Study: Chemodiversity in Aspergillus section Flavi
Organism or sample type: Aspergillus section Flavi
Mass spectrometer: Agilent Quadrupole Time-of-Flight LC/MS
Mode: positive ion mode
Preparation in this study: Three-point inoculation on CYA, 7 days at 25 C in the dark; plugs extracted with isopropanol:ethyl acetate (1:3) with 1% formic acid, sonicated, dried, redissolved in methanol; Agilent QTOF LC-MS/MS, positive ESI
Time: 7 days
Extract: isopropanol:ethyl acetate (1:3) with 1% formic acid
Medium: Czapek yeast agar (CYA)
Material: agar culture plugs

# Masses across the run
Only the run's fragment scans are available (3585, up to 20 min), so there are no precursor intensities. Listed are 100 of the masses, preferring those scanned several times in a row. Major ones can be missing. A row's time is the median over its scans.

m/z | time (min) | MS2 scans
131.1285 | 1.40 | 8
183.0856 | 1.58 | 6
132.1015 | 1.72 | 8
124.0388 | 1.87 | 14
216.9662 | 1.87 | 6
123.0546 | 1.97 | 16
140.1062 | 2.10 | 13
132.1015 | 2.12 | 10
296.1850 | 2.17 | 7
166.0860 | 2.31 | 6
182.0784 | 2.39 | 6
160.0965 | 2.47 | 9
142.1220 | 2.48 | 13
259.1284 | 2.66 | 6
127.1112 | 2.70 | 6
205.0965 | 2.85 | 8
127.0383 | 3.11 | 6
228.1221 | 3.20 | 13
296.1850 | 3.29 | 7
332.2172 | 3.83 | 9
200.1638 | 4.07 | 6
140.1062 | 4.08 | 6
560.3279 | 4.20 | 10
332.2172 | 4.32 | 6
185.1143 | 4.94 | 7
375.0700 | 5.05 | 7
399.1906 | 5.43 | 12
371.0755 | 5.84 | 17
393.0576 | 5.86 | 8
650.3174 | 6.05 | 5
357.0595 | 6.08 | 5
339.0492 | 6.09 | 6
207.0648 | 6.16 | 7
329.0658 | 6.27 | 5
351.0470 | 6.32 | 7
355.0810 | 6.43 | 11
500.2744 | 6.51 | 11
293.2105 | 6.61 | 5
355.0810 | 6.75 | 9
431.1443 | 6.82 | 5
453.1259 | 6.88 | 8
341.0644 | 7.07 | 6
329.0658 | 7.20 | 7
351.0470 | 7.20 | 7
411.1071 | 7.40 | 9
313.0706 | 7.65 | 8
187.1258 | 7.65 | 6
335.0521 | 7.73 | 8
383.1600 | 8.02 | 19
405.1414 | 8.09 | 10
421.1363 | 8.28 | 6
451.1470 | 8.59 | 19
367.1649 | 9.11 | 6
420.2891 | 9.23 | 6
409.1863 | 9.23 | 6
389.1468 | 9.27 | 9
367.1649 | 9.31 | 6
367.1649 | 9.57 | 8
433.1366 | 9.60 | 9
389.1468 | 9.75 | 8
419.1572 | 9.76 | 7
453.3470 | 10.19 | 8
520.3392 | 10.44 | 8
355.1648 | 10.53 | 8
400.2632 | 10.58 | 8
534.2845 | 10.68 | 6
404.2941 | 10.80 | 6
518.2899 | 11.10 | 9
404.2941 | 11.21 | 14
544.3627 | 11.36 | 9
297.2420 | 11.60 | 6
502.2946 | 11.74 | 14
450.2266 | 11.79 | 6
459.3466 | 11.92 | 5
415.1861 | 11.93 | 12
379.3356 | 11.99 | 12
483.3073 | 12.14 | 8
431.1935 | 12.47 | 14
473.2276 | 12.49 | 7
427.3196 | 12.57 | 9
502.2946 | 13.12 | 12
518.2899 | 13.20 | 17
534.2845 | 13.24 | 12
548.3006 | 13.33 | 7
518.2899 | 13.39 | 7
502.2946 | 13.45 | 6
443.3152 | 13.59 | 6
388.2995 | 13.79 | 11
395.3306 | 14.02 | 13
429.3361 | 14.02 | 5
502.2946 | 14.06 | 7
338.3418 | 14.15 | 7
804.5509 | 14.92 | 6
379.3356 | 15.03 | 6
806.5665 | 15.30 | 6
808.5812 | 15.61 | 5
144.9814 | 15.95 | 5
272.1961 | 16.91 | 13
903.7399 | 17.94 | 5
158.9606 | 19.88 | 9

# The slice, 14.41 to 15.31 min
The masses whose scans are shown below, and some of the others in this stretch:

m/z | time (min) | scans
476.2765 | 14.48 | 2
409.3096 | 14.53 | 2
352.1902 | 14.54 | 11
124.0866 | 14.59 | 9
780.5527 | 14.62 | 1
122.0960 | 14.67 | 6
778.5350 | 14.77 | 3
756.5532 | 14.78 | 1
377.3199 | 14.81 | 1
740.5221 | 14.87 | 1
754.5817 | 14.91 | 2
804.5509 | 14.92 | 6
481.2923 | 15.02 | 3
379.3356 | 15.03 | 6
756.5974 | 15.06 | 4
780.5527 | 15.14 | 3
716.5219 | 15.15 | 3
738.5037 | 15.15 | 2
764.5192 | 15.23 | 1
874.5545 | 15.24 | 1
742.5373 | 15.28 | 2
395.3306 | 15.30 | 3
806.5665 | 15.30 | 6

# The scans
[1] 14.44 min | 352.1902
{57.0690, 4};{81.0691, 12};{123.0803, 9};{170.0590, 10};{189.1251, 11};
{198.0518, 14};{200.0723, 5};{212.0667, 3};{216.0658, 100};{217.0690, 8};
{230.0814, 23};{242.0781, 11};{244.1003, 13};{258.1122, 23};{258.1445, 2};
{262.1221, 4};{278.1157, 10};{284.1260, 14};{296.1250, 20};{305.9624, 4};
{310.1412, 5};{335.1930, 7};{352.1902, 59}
Composition C22H26NO3+; not identified further. (p = 0.99).
Peak assignments:
  352.1902: C22H26NO3+ (precursor)
  310.1412: C19H20NO3+
  284.1260: C17H18NO3+
  278.1157: C18H16NO2+
  258.1122: C15H16NO3+
  230.0814: C13H12NO3+
  216.0658: C12H10NO3+
  170.0590: C11H8NO+
  123.0803: C8H11O+
  81.0691: C6H9+

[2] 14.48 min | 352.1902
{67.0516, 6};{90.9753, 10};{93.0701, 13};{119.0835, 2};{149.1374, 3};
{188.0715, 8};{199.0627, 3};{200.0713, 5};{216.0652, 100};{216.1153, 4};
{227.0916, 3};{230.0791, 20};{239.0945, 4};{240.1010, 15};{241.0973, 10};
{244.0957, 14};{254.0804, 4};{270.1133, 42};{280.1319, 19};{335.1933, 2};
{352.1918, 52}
Ion formula probably C22H26NO3+. (p = 0.70).
Peak assignments:
  352.1918: C22H26NO3+ (precursor)
  280.1319: C18H18NO2+
  270.1133: C16H16NO3+
  244.0957: C14H14NO3+
  240.1010: C15H14NO2+
  230.0791: C13H12NO3+
  216.0652: C12H10NO3+
  200.0713: C12H10NO2+
  93.0701: C7H9+

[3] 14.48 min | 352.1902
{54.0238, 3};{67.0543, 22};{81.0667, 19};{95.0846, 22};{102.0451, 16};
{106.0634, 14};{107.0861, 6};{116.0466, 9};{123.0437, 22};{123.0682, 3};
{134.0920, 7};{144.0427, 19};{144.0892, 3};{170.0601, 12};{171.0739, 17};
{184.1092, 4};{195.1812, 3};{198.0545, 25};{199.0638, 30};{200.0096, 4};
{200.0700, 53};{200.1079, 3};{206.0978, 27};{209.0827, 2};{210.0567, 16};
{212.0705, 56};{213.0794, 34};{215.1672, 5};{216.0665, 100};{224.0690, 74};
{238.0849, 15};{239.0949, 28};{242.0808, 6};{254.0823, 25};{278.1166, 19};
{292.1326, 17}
Ion formula probably C22H26NO3+. (p = 0.59).
Peak assignments:
  292.1326: C19H18NO2+
  278.1166: C18H16NO2+
  242.0808: C14H12NO3+
  239.0949: C15H13NO2+•
  238.0849: C15H12NO2+
  224.0690: C14H10NO2+
  212.0705: C13H10NO2+
  200.0700: C12H10NO2+
  198.0545: C12H8NO2+
  170.0601: C11H8NO+
  123.0437: C7H7O2+
  107.0861: C8H11+
  102.0451: C8H6+•
  95.0846: C7H11+
  67.0543: C5H7+

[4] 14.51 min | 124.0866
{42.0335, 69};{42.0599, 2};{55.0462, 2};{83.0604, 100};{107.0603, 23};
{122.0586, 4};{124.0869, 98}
Composition C6H10N3+; not identified further. (p = 1.00).
Peak assignments:
  124.0869: C6H10N3+ (precursor)
  107.0603: C6H7N2+
  83.0604: C4H7N2+
  42.0335: C2H4N+

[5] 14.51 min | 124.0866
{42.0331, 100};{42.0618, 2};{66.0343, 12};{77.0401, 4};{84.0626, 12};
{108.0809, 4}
Likely formula C6H9N3 ([M+H]+, ion C6H10N3+). (p = 0.96).
Chance of each structure for C6H9N3 [M+H]+:
  2-amino-4,6-dimethylpyrimidine, Cc1cc(C)nc(N)n1 (35%)
  2,5-dimethylpyrimidin-4-amine, Cc1ncc(C)c(N)n1 (8%)
  other (57%)
Peak assignments:
  66.0343: C4H4N+
  42.0331: C2H4N+

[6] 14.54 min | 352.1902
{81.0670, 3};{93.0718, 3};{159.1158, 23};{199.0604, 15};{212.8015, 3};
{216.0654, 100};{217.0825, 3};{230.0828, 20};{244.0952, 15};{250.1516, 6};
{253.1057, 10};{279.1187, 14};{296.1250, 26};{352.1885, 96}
Composition C22H26NO3+; not identified further. A better scan would help confirm this. (p = 0.92).
Peak assignments:
  352.1885: C22H26NO3+ (precursor)
  244.0952: C14H14NO3+
  216.0654: C12H10NO3+
  159.1158: C12H15+

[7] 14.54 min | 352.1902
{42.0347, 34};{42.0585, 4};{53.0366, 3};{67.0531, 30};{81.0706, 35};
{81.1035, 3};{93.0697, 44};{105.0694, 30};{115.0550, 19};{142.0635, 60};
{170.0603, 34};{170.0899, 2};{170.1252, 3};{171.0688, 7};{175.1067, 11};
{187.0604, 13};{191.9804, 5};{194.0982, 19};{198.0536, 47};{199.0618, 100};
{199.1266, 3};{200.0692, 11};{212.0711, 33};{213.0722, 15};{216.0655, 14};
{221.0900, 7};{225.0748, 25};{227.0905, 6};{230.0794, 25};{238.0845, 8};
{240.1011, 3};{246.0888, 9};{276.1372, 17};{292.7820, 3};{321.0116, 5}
Ion formula probably C22H26NO3+. A better scan would help confirm this. (p = 0.88).
Peak assignments:
  276.1372: C19H18NO+
  238.0845: C15H12NO2+
  230.0794: C13H12NO3+
  216.0655: C12H10NO3+
  212.0711: C13H10NO2+
  200.0692: C12H10NO2+
  199.0618: C12H9NO2+•
  198.0536: C12H8NO2+
  170.0603: C11H8NO+
  115.0550: C9H7+
  105.0694: C8H9+
  93.0697: C7H9+
  81.0706: C6H9+
  67.0531: C5H7+
  42.0347: C2H4N+

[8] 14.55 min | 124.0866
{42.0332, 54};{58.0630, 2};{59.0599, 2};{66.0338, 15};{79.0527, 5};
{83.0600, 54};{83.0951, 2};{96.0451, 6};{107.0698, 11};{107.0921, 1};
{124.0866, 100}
Composition C6H10N3+; not identified further. (p = 1.00).
Peak assignments:
  124.0866: C6H10N3+ (precursor)
  83.0600: C4H7N2+
  66.0338: C4H4N+
  59.0599: C2H7N2+
  42.0332: C2H4N+

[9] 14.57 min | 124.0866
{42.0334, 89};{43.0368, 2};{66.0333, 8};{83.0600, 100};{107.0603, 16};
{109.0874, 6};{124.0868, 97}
Composition C6H10N3+; not identified further. (p = 1.00).
Peak assignments:
  124.0868: C6H10N3+ (precursor)
  107.0603: C6H7N2+
  83.0600: C4H7N2+
  66.0333: C4H4N+
  42.0334: C2H4N+

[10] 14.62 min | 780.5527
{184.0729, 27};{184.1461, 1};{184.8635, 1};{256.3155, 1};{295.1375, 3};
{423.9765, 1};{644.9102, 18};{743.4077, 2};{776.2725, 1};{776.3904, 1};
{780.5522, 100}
Level 3: PC 36:5 | C44H78NO8P | [M+H]+. Sum composition; the individual chains are not resolved.
Peak assignments:
  780.5522: C44H79NO8P+ (precursor)
  184.0729: C5H15NO4P+

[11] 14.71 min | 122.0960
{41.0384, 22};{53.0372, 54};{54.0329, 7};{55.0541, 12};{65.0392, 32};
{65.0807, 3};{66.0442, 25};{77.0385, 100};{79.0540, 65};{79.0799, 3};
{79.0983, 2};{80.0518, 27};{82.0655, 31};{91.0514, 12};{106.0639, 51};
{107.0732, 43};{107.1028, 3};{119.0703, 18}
Composition C8H12N+; not identified further. (p = 1.00). Class: Pyridines and derivatives.
Peak assignments:
  107.0732: C7H9N+•
  106.0639: C7H8N+
  82.0655: C5H8N+
  79.0540: C6H7+
  77.0385: C6H5+
  65.0392: C5H5+
  55.0541: C4H7+
  54.0329: C3H4N+
  41.0384: C3H5+

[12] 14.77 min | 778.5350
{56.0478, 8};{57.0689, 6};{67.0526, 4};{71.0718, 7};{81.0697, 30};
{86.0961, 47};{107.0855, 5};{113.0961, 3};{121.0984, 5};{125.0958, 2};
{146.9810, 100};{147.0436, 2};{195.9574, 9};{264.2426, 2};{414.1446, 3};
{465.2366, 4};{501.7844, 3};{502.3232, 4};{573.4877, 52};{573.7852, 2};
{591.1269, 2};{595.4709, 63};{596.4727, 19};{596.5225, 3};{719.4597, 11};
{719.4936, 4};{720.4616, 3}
Likely formula C42H78NO8P ([M+Na]+, ion C42H78NNaO8P+). (p = 0.91).
Peak assignments:
  719.4936: C40H73NaO7P+
  719.4597: C39H69NaO8P+
  146.9810: C2H5NaO4P+
  107.0855: C8H11+
  86.0961: C5H12N+
  81.0697: C6H9+
  57.0689: C4H9+

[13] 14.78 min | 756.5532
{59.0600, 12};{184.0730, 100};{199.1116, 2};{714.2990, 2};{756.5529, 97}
Elutes with scan 12, and together they fit one molecule, C42H78NO8P, as [M+Na]+ there and [M+H]+ here. PC 34:3, C42H78NO8P, [M+H]+; phosphatidylcholine by its class-specific fragments.
Peak assignments:
  756.5529: C42H79NO8P+ (precursor)
  184.0730: C5H15NO4P+

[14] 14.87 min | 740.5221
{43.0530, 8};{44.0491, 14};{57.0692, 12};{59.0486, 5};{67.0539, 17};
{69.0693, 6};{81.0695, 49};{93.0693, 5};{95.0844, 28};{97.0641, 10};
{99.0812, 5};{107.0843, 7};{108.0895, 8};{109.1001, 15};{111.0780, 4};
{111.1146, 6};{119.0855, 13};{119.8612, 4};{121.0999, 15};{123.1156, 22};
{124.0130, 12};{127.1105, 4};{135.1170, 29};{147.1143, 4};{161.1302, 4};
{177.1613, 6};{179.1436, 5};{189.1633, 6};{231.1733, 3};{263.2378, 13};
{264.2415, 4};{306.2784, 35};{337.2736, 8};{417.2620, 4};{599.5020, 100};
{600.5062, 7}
Lipid: PE 36:4 (C41H74NO8P, [M+H]+).
Peak assignments:
  599.5020: C39H67O4+
  337.2736: C21H37O3+
  306.2784: C20H36NO+
  263.2378: C18H31O+
  189.1633: C14H21+
  179.1436: C12H19O+
  135.1170: C10H15+
  127.1105: C8H15O+
  123.1156: C9H15+
  121.0999: C9H13+
  119.0855: C9H11+
  109.1001: C8H13+
  107.0843: C8H11+
  99.0812: C6H11O+
  97.0641: C6H9O+
  95.0844: C7H11+
  93.0693: C7H9+
  81.0695: C6H9+
  69.0693: C5H9+
  67.0539: C5H7+
  59.0486: C3H7O+
  57.0692: C4H9+
  44.0491: C2H6N+
  43.0530: C3H7+

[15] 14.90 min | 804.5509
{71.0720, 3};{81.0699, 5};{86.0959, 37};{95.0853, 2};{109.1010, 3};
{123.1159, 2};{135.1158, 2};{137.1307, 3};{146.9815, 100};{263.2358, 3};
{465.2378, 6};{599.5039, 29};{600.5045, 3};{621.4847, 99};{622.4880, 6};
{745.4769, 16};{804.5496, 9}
Likely formula C44H80NO8P ([M+Na]+, ion C44H80NNaO8P+). (p = 0.95). Class: Glycerophospholipids.
Peak assignments:
  804.5496: C44H80NNaO8P+ (precursor)
  745.4769: C41H71NaO8P+
  599.5039: C39H67O4+
  146.9815: C2H5NaO4P+
  86.0959: C5H12N+
  81.0699: C6H9+

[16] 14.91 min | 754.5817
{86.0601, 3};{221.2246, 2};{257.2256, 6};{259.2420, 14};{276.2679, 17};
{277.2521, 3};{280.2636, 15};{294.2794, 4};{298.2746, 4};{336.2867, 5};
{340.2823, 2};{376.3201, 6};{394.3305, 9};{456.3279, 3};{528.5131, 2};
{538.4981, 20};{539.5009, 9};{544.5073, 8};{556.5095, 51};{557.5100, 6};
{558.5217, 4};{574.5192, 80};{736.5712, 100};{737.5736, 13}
Lipid HexCer 37:3;O3 (C43H79NO9, [M+H]+); chains and positions are not fixed. (p = 0.95).
Peak assignments:
  736.5712: C43H78NO8+
  574.5192: C37H68NO3+
  556.5095: C37H66NO2+
  544.5073: C36H66NO2+
  394.3305: C24H44NO3+
  376.3201: C24H42NO2+
  336.2867: C21H38NO2+
  280.2636: C18H34NO+
  276.2679: C19H34N+
  259.2420: C19H31+
  257.2256: C19H29+

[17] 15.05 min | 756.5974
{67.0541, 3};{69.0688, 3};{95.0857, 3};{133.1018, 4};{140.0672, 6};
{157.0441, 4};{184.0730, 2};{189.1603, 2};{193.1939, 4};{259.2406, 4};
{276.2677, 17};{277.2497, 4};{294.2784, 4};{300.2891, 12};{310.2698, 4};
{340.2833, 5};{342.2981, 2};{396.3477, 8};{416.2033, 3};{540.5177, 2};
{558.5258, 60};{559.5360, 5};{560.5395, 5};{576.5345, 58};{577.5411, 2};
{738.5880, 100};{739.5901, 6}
Likely formula C43H81NO9 ([M+H]+, ion C43H82NO9+). (p = 0.97). Class: Sphingolipids.
Peak assignments:
  738.5880: C43H80NO8+
  576.5345: C37H70NO3+
  560.5395: C37H70NO2+
  558.5258: C37H68NO2+
  396.3477: C24H46NO3+
  340.2833: C20H38NO3+
  300.2891: C18H38NO2+
  276.2677: C19H34N+
  259.2406: C19H31+
  193.1939: C14H25+

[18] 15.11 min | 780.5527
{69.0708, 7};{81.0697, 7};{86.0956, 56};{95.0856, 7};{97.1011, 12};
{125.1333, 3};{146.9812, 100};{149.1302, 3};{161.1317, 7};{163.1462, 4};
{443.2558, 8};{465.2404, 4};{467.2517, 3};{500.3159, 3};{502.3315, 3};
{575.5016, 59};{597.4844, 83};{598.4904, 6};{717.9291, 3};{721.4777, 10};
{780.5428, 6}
Likely formula C42H80NO8P ([M+Na]+, ion C42H80NNaO8P+). (p = 0.95). Class: Glycerophospholipids.
Peak assignments:
  780.5428: C42H80NNaO8P+ (precursor)
  721.4777: C39H71NaO8P+
  443.2558: C23H40O6P+
  161.1317: C12H17+
  146.9812: C2H5NaO4P+
  97.1011: C7H13+
  95.0856: C7H11+
  86.0956: C5H12N+
  81.0697: C6H9+
  69.0708: C5H9+

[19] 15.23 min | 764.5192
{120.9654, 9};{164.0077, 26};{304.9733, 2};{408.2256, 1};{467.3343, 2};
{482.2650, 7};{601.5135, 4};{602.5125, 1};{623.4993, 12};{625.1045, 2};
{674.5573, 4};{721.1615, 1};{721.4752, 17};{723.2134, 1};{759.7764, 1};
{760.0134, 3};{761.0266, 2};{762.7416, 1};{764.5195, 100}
Likely formula C41H76NO8P ([M+Na]+, ion C41H76NNaO8P+). (p = 0.93). Class: Glycerophospholipids.
Peak assignments:
  764.5195: C41H76NNaO8P+ (precursor)
  721.4752: C39H71NaO8P+
  408.2256: C20H36NNaO4P+
  164.0077: C2H8NNaO4P+

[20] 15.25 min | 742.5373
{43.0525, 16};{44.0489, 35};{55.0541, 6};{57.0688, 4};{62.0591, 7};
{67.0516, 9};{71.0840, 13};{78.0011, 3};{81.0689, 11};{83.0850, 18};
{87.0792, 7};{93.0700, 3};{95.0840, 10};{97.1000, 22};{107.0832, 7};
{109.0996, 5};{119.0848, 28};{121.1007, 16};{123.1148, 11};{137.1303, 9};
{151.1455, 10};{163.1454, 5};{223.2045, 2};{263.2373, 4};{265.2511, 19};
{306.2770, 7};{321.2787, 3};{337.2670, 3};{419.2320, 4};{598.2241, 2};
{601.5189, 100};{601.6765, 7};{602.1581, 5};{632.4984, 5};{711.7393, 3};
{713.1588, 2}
Appears at about the same time as scan 19, and together they fit one molecule, C41H76NO8P, as [M+Na]+ there and [M+H]+ here. Lipid: PE 36:3 (C41H76NO8P, [M+H]+).
Peak assignments:
  632.4984: C35H71NO6P+
  601.5189: C39H69O4+
  306.2770: C20H36NO+
  265.2511: C18H33O+
  263.2373: C18H31O+
  121.1007: C9H13+
  119.0848: C9H11+
  97.1000: C7H13+
  87.0792: C5H11O+
  83.0850: C6H11+
  81.0689: C6H9+
  62.0591: C2H8NO+
  55.0541: C4H7+
  44.0489: C2H6N+

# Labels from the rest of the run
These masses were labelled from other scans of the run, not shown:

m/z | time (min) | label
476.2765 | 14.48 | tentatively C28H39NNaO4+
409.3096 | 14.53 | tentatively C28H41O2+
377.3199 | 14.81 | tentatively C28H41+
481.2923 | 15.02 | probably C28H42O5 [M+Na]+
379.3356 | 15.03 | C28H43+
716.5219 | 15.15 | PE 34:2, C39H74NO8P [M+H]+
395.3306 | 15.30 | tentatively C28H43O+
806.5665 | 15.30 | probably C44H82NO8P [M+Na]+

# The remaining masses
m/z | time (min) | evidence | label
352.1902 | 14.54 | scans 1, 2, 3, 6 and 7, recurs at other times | C22H26NO3+ (perhaps background, or a peak's tail)
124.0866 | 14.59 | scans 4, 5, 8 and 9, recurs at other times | probably C6H9N3 [M+H]+ (perhaps background, or a peak's tail)
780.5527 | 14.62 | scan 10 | PC 36:5, C44H78NO8P [M+H]+
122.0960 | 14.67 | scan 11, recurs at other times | C8H12N+ (perhaps background, or a peak's tail)
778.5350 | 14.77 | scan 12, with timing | probably [M+Na]+ of the molecule that gives 756.5532 (PC 34:3)
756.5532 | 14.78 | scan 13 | PC 34:3, C42H78NO8P [M+H]+
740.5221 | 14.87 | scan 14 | PE 36:4, C41H74NO8P [M+H]+
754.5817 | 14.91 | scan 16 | HexCer 37:3;O3, C43H79NO9 [M+H]+
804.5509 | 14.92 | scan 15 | probably C44H80NO8P [M+Na]+
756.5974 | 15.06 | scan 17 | probably C43H81NO9 [M+H]+
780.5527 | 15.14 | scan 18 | probably C42H80NO8P [M+Na]+
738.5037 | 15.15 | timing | probably [M+Na]+ of the molecule that gives 716.5219 (PE 34:2)
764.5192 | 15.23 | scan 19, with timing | probably [M+Na]+ of the molecule that gives 742.5373 (PE 36:3)
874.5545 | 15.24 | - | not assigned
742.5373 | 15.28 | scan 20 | PE 36:3, C41H76NO8P [M+H]+

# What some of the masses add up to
- At 14.78 min, 2 masses probably come from one molecule, PC 34:3 (C42H78NO8P): 756.5532 [M+H]+ and 778.5350 [M+Na]+.
- At 15.15 min, 2 masses probably come from one molecule, PE 34:2 (C39H74NO8P): 716.5219 [M+H]+ and 738.5037 [M+Na]+.
- At 15.28 min, 2 masses probably come from one molecule, PE 36:3 (C41H76NO8P): 742.5373 [M+H]+ and 764.5192 [M+Na]+.